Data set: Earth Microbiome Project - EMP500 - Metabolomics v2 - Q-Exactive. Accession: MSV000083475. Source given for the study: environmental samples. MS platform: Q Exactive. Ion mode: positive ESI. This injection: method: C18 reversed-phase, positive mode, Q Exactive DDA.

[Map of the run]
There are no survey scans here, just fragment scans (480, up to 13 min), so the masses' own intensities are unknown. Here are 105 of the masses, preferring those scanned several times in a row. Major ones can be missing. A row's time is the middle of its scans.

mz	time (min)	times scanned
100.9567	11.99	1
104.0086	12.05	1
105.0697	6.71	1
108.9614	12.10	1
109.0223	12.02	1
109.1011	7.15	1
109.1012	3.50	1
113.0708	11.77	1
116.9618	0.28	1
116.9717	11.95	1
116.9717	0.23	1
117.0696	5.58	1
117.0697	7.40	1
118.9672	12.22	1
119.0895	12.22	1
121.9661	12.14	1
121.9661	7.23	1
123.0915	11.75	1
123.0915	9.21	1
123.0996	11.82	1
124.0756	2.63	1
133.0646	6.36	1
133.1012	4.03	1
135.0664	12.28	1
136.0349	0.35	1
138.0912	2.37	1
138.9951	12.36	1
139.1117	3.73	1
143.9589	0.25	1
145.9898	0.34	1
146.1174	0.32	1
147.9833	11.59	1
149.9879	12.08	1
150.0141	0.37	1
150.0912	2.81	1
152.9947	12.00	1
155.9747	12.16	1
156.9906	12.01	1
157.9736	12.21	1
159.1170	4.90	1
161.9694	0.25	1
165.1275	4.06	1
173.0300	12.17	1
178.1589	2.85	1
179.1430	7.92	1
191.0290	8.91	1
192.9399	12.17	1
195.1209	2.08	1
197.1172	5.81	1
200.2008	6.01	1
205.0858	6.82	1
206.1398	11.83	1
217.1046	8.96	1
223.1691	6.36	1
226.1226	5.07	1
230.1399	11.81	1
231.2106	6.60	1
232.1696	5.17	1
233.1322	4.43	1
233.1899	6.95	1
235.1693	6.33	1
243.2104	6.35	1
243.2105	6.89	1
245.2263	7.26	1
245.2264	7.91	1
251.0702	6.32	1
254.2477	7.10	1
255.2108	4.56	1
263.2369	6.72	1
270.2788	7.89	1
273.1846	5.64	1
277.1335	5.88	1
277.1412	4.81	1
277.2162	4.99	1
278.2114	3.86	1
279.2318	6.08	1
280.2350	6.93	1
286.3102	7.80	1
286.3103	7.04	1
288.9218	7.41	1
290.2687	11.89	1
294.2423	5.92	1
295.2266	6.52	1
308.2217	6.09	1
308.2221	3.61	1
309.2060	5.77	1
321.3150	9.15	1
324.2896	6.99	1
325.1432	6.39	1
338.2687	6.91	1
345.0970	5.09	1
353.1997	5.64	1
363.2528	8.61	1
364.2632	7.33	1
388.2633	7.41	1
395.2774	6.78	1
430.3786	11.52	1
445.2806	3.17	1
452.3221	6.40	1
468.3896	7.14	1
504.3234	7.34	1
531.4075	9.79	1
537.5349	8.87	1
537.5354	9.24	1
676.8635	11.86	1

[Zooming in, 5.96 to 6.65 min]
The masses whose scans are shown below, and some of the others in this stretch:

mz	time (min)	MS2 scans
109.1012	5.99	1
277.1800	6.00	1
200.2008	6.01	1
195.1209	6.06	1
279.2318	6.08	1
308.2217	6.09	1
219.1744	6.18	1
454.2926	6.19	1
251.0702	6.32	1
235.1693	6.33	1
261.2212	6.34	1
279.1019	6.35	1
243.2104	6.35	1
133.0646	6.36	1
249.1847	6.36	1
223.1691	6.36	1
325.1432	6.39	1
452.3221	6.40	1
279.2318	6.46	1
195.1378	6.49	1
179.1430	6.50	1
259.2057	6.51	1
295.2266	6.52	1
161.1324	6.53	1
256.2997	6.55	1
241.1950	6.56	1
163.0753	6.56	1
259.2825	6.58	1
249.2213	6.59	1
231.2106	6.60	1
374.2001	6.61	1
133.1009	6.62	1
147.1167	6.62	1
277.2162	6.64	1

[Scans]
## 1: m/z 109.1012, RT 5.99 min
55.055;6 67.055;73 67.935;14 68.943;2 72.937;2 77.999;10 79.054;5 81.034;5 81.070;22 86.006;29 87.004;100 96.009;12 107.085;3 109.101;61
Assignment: Ion formula C8H13+; adduct and structure open.

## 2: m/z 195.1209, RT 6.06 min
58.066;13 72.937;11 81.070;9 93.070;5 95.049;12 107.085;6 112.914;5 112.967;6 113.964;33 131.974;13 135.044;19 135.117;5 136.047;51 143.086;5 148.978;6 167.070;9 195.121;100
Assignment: Tentative composition C12H19S+. May be an in-source fragment. Much of the strong signal is not assigned to this ion.

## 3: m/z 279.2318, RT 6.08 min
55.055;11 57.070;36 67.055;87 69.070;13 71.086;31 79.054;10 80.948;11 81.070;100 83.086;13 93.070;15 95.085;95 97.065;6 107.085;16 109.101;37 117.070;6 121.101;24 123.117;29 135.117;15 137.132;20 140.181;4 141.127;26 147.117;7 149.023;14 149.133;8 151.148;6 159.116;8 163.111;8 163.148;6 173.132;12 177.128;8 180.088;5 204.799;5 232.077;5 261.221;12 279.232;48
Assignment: Ion formula C18H31O2+; adduct and structure open. Likely class: Fatty Acyls.

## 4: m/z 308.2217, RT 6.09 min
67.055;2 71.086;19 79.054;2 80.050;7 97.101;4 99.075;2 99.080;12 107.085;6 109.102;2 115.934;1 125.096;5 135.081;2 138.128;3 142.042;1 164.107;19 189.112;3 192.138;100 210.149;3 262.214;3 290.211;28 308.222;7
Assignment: C18H30NO3+; most likely C18H29NO3 as [M+H]+. No structure assigned.
Ranked candidates for C18H29NO3 [M+H]+: CCCCCc1ccc(C(=O)CCCCCCCC(=O)O)[nH]1 (in silico): 0.18; other: 0.82

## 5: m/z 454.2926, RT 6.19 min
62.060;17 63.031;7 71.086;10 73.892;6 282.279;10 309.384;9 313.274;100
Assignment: Level 3: LPE 16:0 | C21H44NO7P | [M+H]+.

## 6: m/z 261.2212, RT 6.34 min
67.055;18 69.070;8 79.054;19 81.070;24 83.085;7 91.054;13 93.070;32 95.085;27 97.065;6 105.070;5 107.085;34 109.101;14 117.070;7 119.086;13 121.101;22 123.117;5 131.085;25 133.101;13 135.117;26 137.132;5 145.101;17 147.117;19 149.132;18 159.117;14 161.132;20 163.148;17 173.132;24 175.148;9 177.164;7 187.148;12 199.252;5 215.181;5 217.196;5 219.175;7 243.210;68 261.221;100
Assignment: Tentatively the lipid FA 18:3 (C18H30O2, [M+H-H2O]+).

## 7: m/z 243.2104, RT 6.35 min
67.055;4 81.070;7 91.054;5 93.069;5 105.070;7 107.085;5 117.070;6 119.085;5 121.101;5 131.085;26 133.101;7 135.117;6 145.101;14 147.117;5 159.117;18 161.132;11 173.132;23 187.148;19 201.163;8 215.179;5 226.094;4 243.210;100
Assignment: Comes out with scan 6, and together they fit one molecule, C18H30O2, as [M+H-H2O]+ there and [M+H-2H2O]+ here. So this ion is probably C18H27+.

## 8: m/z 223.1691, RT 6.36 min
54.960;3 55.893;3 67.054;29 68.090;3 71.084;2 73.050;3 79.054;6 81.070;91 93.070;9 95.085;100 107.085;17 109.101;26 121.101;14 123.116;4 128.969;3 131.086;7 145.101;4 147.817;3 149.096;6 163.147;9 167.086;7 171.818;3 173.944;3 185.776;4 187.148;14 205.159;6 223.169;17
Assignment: Ion formula C14H23O2+; adduct and structure open.

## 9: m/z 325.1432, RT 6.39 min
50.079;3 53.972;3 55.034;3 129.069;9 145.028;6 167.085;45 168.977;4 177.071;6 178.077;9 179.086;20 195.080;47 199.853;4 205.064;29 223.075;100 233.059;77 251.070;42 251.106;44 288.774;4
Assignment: Ion formula C20H21O4+; adduct and structure open.

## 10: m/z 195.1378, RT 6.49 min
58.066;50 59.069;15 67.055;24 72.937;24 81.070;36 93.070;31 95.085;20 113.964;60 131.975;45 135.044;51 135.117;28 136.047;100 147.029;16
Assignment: C12H19O2+; most likely C12H18O2 as [M+H]+. No structure assigned.

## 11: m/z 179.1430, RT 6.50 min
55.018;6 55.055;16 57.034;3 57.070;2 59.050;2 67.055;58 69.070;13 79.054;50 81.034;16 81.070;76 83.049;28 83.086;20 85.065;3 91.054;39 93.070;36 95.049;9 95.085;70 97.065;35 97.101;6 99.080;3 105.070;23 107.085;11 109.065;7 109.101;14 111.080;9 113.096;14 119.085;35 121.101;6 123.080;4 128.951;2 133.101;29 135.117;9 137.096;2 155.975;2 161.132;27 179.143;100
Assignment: Ion formula C12H19O+; adduct and structure open.

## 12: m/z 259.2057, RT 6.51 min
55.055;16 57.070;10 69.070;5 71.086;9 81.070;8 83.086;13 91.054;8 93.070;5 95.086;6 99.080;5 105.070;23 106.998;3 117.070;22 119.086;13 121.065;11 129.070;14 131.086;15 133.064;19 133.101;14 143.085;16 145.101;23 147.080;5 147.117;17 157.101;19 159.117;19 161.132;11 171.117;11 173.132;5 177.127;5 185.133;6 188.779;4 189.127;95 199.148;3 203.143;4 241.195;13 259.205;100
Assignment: Ion formula C18H27O+; adduct and structure open.

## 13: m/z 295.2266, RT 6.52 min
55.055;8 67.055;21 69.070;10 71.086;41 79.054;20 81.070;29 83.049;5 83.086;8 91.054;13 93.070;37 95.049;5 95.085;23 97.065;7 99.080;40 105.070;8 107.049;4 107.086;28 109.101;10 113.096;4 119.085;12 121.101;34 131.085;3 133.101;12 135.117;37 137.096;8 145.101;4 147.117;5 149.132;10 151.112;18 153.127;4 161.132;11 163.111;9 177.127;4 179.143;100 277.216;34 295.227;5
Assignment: Tentatively the lipid FA 18:3;O (C18H30O3, [M+H]+).

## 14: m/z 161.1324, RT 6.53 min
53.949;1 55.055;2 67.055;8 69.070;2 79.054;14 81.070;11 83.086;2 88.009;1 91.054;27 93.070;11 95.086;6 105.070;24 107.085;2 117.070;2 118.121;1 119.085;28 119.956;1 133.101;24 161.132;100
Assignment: Ion formula C12H17+; adduct and structure open.

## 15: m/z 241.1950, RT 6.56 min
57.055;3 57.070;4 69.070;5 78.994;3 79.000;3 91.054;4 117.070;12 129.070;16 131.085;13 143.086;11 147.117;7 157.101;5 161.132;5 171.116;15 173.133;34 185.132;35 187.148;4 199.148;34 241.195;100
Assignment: Ion formula C18H25+; adduct and structure open.

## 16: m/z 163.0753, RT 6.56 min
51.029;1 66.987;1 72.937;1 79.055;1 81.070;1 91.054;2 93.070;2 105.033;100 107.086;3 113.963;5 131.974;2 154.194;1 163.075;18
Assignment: Ion formula C10H11O2+; adduct and structure open.

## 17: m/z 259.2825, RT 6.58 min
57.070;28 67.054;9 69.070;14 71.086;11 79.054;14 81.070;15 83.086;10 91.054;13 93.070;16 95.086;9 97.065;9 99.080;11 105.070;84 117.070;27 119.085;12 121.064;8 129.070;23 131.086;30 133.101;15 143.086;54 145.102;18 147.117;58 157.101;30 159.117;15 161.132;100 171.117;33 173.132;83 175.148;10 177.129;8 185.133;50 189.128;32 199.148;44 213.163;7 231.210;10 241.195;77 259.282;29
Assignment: Tentative composition C16H36NO+. What was isolated is the M+1 isotope of that ion.

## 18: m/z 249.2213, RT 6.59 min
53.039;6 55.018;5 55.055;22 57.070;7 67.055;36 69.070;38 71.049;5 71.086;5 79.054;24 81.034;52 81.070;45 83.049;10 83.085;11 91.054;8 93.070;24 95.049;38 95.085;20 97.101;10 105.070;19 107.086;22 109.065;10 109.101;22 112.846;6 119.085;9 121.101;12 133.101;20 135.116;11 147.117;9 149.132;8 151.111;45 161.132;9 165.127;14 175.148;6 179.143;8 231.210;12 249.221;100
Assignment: Ion formula C17H29O+; adduct and structure open.

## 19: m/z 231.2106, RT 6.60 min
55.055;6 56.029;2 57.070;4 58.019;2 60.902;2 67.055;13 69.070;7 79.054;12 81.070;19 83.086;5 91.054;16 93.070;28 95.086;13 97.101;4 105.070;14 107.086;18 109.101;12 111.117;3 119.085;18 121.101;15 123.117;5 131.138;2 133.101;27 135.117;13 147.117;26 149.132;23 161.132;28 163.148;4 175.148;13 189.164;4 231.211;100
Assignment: Ion formula C17H27+; adduct and structure open.

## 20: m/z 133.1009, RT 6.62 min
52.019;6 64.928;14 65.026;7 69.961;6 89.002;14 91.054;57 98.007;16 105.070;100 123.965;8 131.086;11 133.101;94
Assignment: Ion formula C10H13+; adduct and structure open. This scan alone may not settle the call.

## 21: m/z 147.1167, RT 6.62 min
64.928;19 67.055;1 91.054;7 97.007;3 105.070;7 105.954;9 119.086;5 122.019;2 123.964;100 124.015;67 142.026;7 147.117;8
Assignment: Tentative composition C11H15+. Much of the strong signal is not assigned to this ion.

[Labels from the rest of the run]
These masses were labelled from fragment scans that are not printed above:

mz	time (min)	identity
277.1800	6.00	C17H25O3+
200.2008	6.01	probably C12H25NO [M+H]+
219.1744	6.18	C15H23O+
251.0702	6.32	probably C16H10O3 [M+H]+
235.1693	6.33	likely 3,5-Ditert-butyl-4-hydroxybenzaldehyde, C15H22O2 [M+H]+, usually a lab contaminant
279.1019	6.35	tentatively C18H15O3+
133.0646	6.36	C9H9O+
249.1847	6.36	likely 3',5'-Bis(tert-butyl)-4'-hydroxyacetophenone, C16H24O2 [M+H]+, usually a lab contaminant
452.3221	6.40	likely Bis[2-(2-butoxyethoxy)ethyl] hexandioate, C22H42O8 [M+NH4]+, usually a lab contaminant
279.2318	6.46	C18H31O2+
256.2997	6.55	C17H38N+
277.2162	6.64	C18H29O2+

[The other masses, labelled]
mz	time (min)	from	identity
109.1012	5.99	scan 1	probably C8H13+
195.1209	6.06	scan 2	tentatively C12H19S+ (the spectrum may be mixed)
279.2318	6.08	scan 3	C18H31O2+
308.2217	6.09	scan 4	probably C18H29NO3 [M+H]+
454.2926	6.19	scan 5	LPE 16:0, C21H44NO7P [M+H]+
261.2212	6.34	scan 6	tentatively FA 18:3, C18H30O2 [M+H-H2O]+
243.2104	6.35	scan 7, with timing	probably [M+H-2H2O]+ of the molecule that gives 261.2212 (tentatively FA 18:3)
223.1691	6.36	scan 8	C14H23O2+
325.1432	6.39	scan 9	C20H21O4+
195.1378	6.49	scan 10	probably C12H18O2 [M+H]+
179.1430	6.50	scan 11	C12H19O+
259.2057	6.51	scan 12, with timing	probably [M+H-2H2O]+ of the molecule that gives 295.2266 (tentatively FA 18:3;O)
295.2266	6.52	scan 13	tentatively FA 18:3;O, C18H30O3 [M+H]+
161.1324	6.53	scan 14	C12H17+
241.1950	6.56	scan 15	C18H25+
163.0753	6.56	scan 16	C10H11O2+
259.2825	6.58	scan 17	perhaps an isotope peak of C16H36NO+
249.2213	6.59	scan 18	C17H29O+
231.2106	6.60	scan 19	C17H27+
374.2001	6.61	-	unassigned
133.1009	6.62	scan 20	probably C10H13+
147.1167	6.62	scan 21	tentatively C11H15+ (the spectrum may be mixed)

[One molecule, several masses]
- At 6.34 min, 2 masses probably come from one molecule, tentatively FA 18:3 (C18H30O2): 261.2212 [M+H-H2O]+ and 243.2104 [M+H-2H2O]+.
- At 6.52 min, 2 masses probably come from one molecule, tentatively FA 18:3;O (C18H30O3): 295.2266 [M+H]+ and 259.2057 [M+H-2H2O]+.